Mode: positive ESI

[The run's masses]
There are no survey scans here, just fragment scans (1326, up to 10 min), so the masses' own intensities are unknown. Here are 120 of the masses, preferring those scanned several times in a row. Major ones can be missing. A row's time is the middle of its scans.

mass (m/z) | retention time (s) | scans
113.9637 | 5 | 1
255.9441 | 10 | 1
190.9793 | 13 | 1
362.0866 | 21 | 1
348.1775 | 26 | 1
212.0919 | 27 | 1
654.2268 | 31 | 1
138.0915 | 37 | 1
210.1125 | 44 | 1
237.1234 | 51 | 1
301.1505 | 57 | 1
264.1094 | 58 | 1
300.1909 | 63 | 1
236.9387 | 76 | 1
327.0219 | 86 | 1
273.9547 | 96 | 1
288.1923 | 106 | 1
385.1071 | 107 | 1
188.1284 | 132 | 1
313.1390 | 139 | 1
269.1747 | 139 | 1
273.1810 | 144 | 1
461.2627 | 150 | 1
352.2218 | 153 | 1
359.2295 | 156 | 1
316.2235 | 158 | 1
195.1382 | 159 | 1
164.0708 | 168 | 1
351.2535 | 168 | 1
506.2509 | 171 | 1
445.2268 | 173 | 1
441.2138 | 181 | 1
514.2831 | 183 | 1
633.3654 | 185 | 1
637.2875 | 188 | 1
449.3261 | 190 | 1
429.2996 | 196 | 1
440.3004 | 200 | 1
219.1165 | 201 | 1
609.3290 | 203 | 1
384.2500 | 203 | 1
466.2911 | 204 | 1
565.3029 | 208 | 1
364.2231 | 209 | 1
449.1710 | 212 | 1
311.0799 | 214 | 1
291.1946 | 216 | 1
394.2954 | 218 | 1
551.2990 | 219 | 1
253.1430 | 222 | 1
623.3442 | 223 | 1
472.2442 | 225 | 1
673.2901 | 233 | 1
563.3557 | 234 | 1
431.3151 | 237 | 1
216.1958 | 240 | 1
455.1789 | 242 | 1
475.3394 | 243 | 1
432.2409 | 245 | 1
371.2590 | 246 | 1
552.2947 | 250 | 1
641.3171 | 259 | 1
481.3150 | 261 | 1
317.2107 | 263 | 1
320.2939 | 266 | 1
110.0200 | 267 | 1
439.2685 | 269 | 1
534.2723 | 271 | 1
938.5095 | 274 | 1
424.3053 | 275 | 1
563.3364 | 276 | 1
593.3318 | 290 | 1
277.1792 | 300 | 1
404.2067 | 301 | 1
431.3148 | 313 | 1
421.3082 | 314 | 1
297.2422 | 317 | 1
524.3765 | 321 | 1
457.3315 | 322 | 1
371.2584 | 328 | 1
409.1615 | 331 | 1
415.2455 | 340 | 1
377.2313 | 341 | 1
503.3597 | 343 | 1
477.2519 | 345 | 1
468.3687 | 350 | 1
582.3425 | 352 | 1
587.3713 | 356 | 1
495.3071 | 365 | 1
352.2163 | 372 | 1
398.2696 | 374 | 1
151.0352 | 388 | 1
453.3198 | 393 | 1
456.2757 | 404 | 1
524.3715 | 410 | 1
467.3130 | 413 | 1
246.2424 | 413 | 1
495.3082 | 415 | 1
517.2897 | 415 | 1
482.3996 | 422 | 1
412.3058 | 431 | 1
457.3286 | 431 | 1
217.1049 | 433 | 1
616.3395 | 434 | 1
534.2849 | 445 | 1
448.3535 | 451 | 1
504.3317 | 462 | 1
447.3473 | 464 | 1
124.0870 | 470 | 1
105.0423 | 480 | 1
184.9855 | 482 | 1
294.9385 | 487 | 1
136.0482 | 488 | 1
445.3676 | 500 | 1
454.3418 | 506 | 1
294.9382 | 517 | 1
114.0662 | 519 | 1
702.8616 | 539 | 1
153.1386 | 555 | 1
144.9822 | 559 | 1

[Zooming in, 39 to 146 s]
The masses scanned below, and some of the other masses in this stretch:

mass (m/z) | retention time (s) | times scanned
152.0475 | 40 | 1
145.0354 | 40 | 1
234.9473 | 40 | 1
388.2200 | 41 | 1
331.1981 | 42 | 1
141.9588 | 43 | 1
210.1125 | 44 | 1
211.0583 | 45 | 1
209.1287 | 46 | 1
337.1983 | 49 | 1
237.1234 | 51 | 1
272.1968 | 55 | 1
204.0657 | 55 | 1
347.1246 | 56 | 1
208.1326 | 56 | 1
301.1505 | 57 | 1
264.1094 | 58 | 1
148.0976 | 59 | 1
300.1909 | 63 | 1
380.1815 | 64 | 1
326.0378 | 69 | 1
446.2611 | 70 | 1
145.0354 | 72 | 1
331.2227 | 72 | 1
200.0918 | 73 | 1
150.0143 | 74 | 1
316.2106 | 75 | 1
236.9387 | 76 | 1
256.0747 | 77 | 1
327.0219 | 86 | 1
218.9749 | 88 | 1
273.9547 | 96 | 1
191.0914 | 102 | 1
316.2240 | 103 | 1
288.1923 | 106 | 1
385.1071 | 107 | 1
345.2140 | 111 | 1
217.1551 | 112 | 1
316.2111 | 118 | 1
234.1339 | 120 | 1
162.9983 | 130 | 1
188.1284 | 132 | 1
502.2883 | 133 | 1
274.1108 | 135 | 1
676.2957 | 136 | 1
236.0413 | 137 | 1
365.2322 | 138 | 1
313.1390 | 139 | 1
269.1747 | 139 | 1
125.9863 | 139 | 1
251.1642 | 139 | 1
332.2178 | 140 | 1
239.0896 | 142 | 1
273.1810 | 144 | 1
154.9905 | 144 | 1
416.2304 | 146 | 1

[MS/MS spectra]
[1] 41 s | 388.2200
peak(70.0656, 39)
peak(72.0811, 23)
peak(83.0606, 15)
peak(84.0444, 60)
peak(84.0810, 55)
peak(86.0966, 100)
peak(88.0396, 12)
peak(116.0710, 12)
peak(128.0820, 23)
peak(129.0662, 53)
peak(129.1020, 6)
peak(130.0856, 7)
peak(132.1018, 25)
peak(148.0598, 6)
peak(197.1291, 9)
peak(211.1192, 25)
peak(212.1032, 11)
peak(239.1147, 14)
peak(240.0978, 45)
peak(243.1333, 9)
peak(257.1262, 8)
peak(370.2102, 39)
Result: Tentatively Gln-Gln-Leu, CC(C)CC(NC(=O)C(CCC(N)=O)NC(=O)C(N)CCC(N)=O)C(=O)O or a related isomer (C16H29N5O6, [M+H]+). Likely class: Polypeptides.
Ranked candidates for C16H29N5O6 [M+H]+: Gln-Gln-Leu, CC(C)CC(NC(=O)C(CCC(N)=O)NC(=O)C(N)CCC(N)=O)C(=O)O (0.43) | Gln-Gln-Ile, CCC(C)C(NC(=O)C(CCC(N)=O)NC(=O)C(N)CCC(N)=O)C(=O)O (0.10) | something else (0.47)
Peaks: 370.2102 C16H28N5O5+ loss of H2O | 243.1333 C11H19N2O4+ | 240.0978 C10H14N3O4+ | 239.1147 C10H15N4O3+ | 212.1032 C9H14N3O3+ | 211.1192 C9H15N4O2+ | 197.1291 C10H17N2O2+ | 148.0598 C5H10NO4+ | 132.1018 C6H14NO2+ | 129.1020 C6H13N2O+ | 129.0662 C5H9N2O2+ | 128.0820 C5H10N3O+ | 116.0710 C5H10NO2+ | 88.0396 C3H6NO2+ | 86.0966 C5H12N+ | 84.0810 C5H10N+ | 84.0444 C4H6NO+ | 83.0606 C4H7N2+ | 72.0811 C4H10N+ | 70.0656 C4H8N+

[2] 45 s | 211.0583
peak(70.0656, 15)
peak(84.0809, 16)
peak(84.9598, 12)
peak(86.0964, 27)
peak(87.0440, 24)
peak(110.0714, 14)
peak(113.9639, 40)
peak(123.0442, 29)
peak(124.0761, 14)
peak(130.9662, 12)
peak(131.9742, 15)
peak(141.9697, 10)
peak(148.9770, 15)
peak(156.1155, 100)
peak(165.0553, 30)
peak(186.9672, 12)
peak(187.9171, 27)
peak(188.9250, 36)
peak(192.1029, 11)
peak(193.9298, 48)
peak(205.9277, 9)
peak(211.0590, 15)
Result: Low-mass fragments fit 87.0440 C4H7O2+. No formula scored well. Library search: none.

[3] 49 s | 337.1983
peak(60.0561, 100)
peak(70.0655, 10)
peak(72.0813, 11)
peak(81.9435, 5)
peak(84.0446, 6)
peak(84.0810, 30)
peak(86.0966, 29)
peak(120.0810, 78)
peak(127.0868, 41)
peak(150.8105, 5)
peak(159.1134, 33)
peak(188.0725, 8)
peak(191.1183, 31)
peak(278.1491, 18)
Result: Low-mass fragments fit 127.0868 C6H11N2O+, 120.0810 C8H10N+, 86.0966 C5H12N+, 84.0810 C5H10N+, 84.0446 C4H6NO+, 72.0813 C4H10N+, 70.0655 C4H8N+. Often a marker: 120.0810 (phenylalanine immonium), 86.0966 (leucine or isoleucine immonium), 84.0810 (lysine or pipecolate immonium); isomers are possible. Candidate ion formulas, none certain: C15H25N6O3+, score 0.20. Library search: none.

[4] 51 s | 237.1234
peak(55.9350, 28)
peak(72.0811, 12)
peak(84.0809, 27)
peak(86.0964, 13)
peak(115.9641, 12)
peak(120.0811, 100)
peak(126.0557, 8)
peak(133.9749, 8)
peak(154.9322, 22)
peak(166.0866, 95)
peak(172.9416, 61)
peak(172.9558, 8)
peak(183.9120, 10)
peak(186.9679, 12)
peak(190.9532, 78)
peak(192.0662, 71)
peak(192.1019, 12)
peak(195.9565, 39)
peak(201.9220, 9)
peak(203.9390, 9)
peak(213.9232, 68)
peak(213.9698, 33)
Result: C12H17N2O3+; most likely C12H16N2O3 as [M+H]+. No structure assigned. Much of the strong signal is not assigned to this ion.

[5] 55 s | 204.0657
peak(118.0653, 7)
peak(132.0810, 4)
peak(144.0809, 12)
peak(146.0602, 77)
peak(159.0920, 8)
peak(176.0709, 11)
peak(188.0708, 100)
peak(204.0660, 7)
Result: Ion formula probably C11H10NO3+. This ion alone may not settle the call.
Peaks: 204.0660 precursor | 176.0709 C10H10NO2+ loss of CO | 146.0602 C9H8NO+ loss of C2H2O2 | 132.0810 C9H10N+ loss of C2O3 | 118.0653 C8H8N+ loss of C3H2O3

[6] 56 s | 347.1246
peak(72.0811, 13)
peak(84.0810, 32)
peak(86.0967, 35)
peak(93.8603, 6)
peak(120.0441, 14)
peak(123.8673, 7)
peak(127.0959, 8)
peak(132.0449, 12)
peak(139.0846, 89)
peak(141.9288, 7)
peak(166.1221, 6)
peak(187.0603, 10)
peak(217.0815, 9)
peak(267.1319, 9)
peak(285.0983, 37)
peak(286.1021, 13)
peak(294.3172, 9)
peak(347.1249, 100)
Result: Low-mass fragments fit 86.0967 C5H12N+, 84.0810 C5H10N+, 72.0811 C4H10N+. Often a marker: 86.0967 (leucine or isoleucine immonium), 84.0810 (lysine or pipecolate immonium); isomers are possible. No formula scored well. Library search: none.

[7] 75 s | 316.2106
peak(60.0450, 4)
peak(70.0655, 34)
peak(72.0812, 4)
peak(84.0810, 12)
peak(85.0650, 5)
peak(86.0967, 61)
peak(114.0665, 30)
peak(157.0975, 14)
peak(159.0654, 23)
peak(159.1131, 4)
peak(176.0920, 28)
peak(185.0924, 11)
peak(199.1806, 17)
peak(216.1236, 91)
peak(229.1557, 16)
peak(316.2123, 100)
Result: C16H30NO5+; most likely C16H29NO5 as [M+H]+. No structure assigned.
Ranked candidates for C16H29NO5 [M+H]+: COC(=O)CCC(=O)OCCN1C(C)(C)CC(O)CC1(C)C (0.38) | C=C(CC(=O)OC)OOCCN1C(C)(C)CC(O)CC1(C)C (0.13) | CC1(C)CC(O)CC(C)(C)N1CCOC(=O)CCCC(=O)O (in silico) (0.04) | something else (0.45)
Peaks: 316.2123 precursor | 216.1236 C10H18NO4+ | 176.0920 C7H14NO4+ | 159.0654 C7H11O4+ | 86.0967 C5H12N+ | 85.0650 C5H9O+ | 84.0810 C5H10N+ | 72.0812 C4H10N+ | 70.0655 C4H8N+ | 60.0450 C2H6NO+

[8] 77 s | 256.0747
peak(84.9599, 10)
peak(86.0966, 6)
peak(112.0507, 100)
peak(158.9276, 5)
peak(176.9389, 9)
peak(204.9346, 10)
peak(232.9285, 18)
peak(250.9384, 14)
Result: C10H14N3O3S+; most likely C10H13N3O3S as [M+H]+. No structure assigned. This ion alone may not settle the call.
Peaks: 112.0507 C4H6N3O+

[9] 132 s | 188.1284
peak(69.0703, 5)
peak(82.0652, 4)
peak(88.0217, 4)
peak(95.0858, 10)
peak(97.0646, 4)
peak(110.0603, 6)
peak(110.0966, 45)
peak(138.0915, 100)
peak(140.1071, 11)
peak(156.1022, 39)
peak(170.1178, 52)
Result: C9H18NO3+; most likely C9H17NO3 as [M+H]+. No structure assigned.
Peaks: 170.1178 C9H16NO2+ loss of H2O | 156.1022 C8H14NO2+ loss of CH4O | 140.1071 C8H14NO+ loss of CH4O2 | 138.0915 C8H12NO+ | 110.0966 C7H12N+ loss of C2H6O3 | 110.0603 C6H8NO+ | 97.0646 C6H9O+ loss of C3H9NO2 | 95.0858 C7H11+ loss of C2H7NO3 | 82.0652 C5H8N+ | 69.0703 C5H9+

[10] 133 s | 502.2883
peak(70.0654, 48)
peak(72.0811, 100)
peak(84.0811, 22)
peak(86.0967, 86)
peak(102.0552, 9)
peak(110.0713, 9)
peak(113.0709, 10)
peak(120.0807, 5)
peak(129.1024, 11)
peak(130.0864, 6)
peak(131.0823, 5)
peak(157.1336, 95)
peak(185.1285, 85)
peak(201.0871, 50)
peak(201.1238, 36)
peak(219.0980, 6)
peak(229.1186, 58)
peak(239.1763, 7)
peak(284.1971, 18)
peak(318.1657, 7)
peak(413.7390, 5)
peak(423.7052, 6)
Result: C22H40N5O8+; most likely C22H39N5O8 as [M+H]+. No structure assigned. Likely class: Carboxylic acids and derivatives.
Peaks: 318.1657 C13H24N3O6+ | 284.1971 C14H26N3O3+ | 239.1763 C13H23N2O2+ | 229.1186 C10H17N2O4+ | 219.0980 C8H15N2O5+ | 201.1238 C9H17N2O3+ | 201.0871 C8H13N2O4+ | 185.1285 C9H17N2O2+ | 157.1336 C8H17N2O+ | 131.0823 C5H11N2O2+ | 130.0864 C6H12NO2+ | 129.1024 C6H13N2O+ | 120.0807 C8H10N+ | 113.0709 C5H9N2O+ | 110.0713 C5H8N3+ | 102.0552 C4H8NO2+ | 86.0967 C5H12N+ | 84.0811 C5H10N+ | 72.0811 C4H10N+ | 70.0654 C4H8N+

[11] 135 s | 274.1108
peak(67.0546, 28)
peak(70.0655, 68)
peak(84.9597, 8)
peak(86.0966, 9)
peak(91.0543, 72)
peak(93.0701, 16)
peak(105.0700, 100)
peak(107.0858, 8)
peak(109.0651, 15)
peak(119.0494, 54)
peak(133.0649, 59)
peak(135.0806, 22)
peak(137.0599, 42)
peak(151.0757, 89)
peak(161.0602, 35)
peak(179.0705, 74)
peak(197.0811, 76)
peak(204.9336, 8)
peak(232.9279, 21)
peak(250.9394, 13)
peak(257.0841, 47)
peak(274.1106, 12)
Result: Ion formula probably C12H20NO4S+.
Peaks: 274.1106 precursor | 257.0841 C12H17O4S+ loss of NH3 | 197.0811 C10H13O4+ loss of C2H7NS | 179.0705 C10H11O3+ | 161.0602 C10H9O2+ | 151.0757 C9H11O2+ | 137.0599 C8H9O2+ | 135.0806 C9H11O+ | 133.0649 C9H9O+ | 119.0494 C8H7O+ | 109.0651 C7H9O+ | 107.0858 C8H11+ | 105.0700 C8H9+ | 93.0701 C7H9+ | 91.0543 C7H7+ | 67.0546 C5H7+

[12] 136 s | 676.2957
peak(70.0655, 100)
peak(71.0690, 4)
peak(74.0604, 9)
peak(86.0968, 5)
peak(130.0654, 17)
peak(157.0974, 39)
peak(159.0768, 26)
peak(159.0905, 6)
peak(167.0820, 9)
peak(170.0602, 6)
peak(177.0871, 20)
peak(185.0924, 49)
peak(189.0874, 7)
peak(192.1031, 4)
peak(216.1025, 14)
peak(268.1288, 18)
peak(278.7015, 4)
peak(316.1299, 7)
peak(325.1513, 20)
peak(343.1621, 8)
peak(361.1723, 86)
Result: Composition C30H42N7O11+; not identified further. Likely class: Polypeptides.
Peaks: 268.1288 C12H18N3O4+ | 216.1025 C13H14NO2+ | 192.1031 C11H14NO2+ | 189.0874 C7H13N2O4+ | 185.0924 C8H13N2O3+ | 177.0871 C6H13N2O4+ | 170.0602 C11H8NO+ | 167.0820 C8H11N2O2+ | 159.0768 C6H11N2O3+ | 157.0974 C7H13N2O2+ | 130.0654 C9H8N+ | 86.0968 C5H12N+ | 74.0604 C3H8NO+ | 70.0655 C4H8N+

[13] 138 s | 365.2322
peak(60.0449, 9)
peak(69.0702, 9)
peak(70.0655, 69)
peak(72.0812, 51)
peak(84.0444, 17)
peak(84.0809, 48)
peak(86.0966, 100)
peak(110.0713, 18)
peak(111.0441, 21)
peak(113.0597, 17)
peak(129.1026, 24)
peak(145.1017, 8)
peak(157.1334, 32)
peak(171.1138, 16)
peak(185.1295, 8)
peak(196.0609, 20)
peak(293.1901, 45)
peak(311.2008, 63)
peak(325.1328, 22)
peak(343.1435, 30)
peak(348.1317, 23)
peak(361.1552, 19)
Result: Neutral losses: 3 H2O to 311.2008. Low-mass fragments fit 145.1017 C11H13+, 129.1026 C6H13N2O+, 110.0713 C5H8N3+, 86.0966 C5H12N+, 84.0809 C5H10N+, 84.0444 C4H6NO+, 72.0812 C4H10N+, 70.0655 C4H8N+, 69.0702 C5H9+, 60.0449 C2H6NO+. Often a marker: 110.0713 (histidine immonium), 86.0966 (leucine or isoleucine immonium), 84.0809 (lysine or pipecolate immonium); isomers are possible. No formula scored well. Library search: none.

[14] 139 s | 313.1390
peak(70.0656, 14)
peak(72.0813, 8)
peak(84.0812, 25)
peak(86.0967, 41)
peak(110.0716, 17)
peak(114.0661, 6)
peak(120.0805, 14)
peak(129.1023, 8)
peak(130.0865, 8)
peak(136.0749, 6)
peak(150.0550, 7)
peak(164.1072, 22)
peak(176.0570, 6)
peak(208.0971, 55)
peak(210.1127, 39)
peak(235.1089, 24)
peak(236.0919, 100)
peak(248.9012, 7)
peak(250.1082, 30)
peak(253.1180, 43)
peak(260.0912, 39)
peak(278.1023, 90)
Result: Ion formula probably C14H21N2O6+.
Peaks: 278.1023 C14H16NO5+ loss of H2O + NH3 | 260.0912 C14H14NO4+ loss of 2 H2O + NH3 | 253.1180 C12H17N2O4+ loss of C2H4O2 | 250.1082 C13H16NO4+ loss of CH5NO2 | 236.0919 C12H14NO4+ loss of C2H7NO2 | 235.1089 C12H15N2O3+ loss of C2H6O3 | 210.1127 C11H16NO3+ | 208.0971 C11H14NO3+ | 164.1072 C10H14NO+ | 150.0550 C8H8NO2+ | 136.0749 C8H10NO+ | 130.0865 C6H12NO2+ | 129.1023 C6H13N2O+ | 120.0805 C8H10N+ | 86.0967 C5H12N+ | 84.0812 C5H10N+ | 72.0813 C4H10N+ | 70.0656 C4H8N+

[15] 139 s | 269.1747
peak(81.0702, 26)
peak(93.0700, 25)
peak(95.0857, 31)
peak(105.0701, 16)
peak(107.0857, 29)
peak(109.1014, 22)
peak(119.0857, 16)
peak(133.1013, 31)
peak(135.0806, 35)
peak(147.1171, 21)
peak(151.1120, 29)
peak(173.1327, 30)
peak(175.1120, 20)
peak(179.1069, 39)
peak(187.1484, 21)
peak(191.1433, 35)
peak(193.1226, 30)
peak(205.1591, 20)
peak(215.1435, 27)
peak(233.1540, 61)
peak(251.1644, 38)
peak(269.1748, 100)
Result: C15H25O4+; most likely C15H24O4 as [M+H]+. No structure assigned.
Ranked candidates for C15H24O4 [M+H]+: Deoxydihydro-artemisinin, CC1CCC2C(C)C(O)OC3OC4(C)CCC1C32O4 (0.10) | CC1CCC2C(C)COC3OC4(C)CCC1C32OO4 (0.03) | something else (0.87)
Peaks: 269.1748 precursor | 251.1644 C15H23O3+ loss of H2O | 233.1540 C15H21O2+ loss of 2 H2O | 215.1435 C15H19O+ loss of 3 H2O | 205.1591 C14H21O+ loss of CH2O2 + H2O | 193.1226 C12H17O2+ loss of C3H8O2 | 191.1433 C13H19O+ loss of C2H6O3 | 187.1484 C14H19+ | 179.1069 C11H15O2+ loss of C4H10O2 | 175.1120 C12H15O+ | 173.1327 C13H17+ | 151.1120 C10H15O+ | 147.1171 C11H15+ | 135.0806 C9H11O+ | 133.1013 C10H13+ | 119.0857 C9H11+ | 109.1014 C8H13+ | 107.0857 C8H11+ | 105.0701 C8H9+ | 95.0857 C7H11+ | 93.0700 C7H9+ | 81.0702 C6H9+

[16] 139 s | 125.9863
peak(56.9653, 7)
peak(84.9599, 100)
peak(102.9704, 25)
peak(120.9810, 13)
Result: Probably not a sample metabolite as such: calcium adduct ion, CaC3H4NO2+.

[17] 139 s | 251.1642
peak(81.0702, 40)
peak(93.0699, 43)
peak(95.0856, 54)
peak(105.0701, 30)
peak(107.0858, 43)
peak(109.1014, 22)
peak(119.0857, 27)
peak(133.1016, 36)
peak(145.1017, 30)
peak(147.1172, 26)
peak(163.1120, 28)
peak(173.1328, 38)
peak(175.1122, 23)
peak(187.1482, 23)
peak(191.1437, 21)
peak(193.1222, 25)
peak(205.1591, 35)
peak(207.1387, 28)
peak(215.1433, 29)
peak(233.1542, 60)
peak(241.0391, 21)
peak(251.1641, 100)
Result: Appears at about the same time as scan 15, and together they fit one molecule, C15H24O4, as [M+H]+ there and [M+H-H2O]+ here. Going by this scan only: Neutral losses: H2O to 233.1542, 2 H2O to 215.1433, CH2O2 to 205.1591, CH2O2 + H2O to 187.1482. Low-mass fragments fit 173.1328 C13H17+, 163.1120 C11H15O+, 147.1172 C11H15+, 145.1017 C11H13+, 133.1016 C10H13+, 119.0857 C9H11+, 109.1014 C8H13+, 107.0858 C8H11+, 105.0701 C8H9+, 95.0856 C7H11+, 93.0699 C7H9+, 81.0702 C6H9+. No formula scored well. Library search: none.

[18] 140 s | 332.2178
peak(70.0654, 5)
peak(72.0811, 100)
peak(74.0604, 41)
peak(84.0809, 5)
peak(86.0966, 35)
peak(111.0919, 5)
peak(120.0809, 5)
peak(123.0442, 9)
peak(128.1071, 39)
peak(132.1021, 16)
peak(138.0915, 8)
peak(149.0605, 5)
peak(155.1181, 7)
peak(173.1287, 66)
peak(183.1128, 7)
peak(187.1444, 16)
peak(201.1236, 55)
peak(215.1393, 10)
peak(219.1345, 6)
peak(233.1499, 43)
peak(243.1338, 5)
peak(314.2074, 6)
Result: C15H30N3O5+; most likely C15H29N3O5 as [M+H]+. No structure assigned.
Ranked candidates for C15H29N3O5 [M+H]+: Thr-Val-Leu, CC(C)CC(NC(=O)C(NC(=O)C(N)C(C)O)C(C)C)C(=O)O (0.20) | Thr-Val-Ile, CCC(C)C(NC(=O)C(NC(=O)C(N)C(C)O)C(C)C)C(=O)O (0.14) | something else (0.66)
Peaks: 314.2074 C15H28N3O4+ loss of H2O | 243.1338 C11H19N2O4+ loss of C4H11NO | 233.1499 C10H21N2O4+ loss of C5H9NO | 219.1345 C9H19N2O4+ | 215.1393 C10H19N2O3+ | 201.1236 C9H17N2O3+ | 187.1444 C9H19N2O2+ | 183.1128 C9H15N2O2+ | 173.1287 C8H17N2O2+ | 155.1181 C8H15N2O+ | 149.0605 C9H9O2+ | 138.0915 C8H12NO+ | 132.1021 C6H14NO2+ | 128.1071 C7H14NO+ | 123.0442 C7H7O2+ | 120.0809 C8H10N+ | 111.0919 C6H11N2+ | 86.0966 C5H12N+ | 84.0809 C5H10N+ | 74.0604 C3H8NO+ | 72.0811 C4H10N+ | 70.0654 C4H8N+

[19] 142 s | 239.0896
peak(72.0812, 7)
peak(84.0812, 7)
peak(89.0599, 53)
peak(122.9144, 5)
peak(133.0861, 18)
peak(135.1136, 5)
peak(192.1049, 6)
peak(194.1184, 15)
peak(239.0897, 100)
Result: Low-mass fragments fit 133.0861 C6H13O3+, 89.0599 C4H9O2+, 84.0812 C5H10N+, 72.0812 C4H10N+. Often a marker: 133.0861 (polyethylene glycol unit), 89.0599 (polyethylene glycol unit); isomers are possible. No formula scored well. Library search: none.

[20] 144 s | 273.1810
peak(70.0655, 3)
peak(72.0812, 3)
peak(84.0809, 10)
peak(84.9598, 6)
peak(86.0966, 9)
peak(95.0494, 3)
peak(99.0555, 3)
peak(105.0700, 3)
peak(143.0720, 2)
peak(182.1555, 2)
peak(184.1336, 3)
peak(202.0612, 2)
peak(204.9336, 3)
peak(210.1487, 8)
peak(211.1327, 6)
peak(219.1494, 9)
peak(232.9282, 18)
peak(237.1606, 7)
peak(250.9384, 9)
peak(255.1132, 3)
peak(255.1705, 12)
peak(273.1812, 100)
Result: Ion formula probably C13H25N2O4+. A better scan would help confirm this.
Peaks: 273.1812 precursor | 255.1705 C13H23N2O3+ loss of H2O | 237.1606 C13H21N2O2+ loss of 2 H2O | 219.1494 C13H19N2O+ loss of 3 H2O | 211.1327 C12H19O3+ loss of CH6N2O | 210.1487 C12H20NO2+ loss of CH5NO2 | 184.1336 C10H18NO2+ loss of C3H7NO2 | 105.0700 C8H9+ | 99.0555 C4H7N2O+ | 95.0494 C6H7O+ | 86.0966 C5H12N+ | 84.0809 C5H10N+ | 72.0812 C4H10N+ | 70.0655 C4H8N+

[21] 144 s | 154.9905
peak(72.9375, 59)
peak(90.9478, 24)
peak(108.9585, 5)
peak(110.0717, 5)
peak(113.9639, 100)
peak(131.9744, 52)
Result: Reads as inorganic or metal-containing ion.

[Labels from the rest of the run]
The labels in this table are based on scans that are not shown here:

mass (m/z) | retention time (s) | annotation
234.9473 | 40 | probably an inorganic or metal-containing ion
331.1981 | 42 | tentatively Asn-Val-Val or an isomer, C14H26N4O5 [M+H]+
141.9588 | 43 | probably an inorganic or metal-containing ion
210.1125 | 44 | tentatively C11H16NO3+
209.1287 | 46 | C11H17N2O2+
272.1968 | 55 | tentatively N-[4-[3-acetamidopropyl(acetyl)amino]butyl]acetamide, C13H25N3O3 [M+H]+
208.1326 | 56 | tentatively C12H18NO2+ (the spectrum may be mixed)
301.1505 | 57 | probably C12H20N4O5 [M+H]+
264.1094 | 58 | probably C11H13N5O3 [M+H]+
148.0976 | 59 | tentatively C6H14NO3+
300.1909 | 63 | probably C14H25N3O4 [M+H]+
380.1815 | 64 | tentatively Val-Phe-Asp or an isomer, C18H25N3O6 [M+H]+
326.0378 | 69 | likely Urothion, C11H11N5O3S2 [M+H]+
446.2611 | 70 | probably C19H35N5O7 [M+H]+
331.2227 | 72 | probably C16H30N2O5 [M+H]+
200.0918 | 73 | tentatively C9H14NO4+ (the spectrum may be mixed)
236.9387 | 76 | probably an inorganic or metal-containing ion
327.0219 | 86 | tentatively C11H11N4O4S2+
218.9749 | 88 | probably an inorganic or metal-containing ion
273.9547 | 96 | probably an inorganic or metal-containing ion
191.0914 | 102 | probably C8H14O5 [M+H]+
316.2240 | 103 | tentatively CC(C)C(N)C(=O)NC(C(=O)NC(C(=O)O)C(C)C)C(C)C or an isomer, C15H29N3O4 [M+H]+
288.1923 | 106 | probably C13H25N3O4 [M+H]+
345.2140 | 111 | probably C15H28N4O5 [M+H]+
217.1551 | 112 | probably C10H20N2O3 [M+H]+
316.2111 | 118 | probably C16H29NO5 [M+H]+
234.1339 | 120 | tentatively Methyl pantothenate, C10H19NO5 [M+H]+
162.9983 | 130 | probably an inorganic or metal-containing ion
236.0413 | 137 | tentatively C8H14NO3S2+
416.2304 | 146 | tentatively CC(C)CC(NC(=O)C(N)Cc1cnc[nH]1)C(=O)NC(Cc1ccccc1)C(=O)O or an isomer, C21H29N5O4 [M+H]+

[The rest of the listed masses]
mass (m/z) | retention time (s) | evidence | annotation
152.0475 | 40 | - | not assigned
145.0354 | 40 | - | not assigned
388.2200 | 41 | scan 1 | tentatively Gln-Gln-Leu or an isomer, C16H29N5O6 [M+H]+
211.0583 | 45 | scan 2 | not assigned
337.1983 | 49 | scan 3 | not assigned
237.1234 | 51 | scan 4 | probably C12H16N2O3 [M+H]+ (the spectrum may be mixed)
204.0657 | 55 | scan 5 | tentatively C11H10NO3+
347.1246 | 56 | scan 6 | not assigned
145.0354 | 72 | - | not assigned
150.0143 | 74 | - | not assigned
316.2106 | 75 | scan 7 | probably C16H29NO5 [M+H]+
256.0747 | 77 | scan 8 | probably C10H13N3O3S [M+H]+
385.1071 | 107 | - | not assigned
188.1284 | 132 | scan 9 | probably C9H17NO3 [M+H]+
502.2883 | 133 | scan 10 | probably C22H39N5O8 [M+H]+
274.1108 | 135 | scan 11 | tentatively C12H20NO4S+
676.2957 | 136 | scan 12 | C30H42N7O11+
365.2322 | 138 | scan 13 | not assigned
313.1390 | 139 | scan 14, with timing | tentatively C14H21N2O6+, though it may just be [M+2Na-H]+ of the molecule that gives 269.1747 (C15H24O4)
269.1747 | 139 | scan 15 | probably C15H24O4 [M+H]+
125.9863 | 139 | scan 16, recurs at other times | probably a calcium adduct ion (perhaps background, or a peak's tail)
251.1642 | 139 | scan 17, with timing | probably [M+H-H2O]+ of the molecule that gives 269.1747 (C15H24O4)
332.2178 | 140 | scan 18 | probably C15H29N3O5 [M+H]+
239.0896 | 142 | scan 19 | not assigned
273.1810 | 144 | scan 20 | tentatively C13H25N2O4+
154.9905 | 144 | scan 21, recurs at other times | probably an inorganic or metal-containing ion (perhaps background, or a peak's tail)

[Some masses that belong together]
- At 139 s, 2 masses probably come from one molecule, C15H24O4: 269.1747 [M+H]+ and 251.1642 [M+H-H2O]+.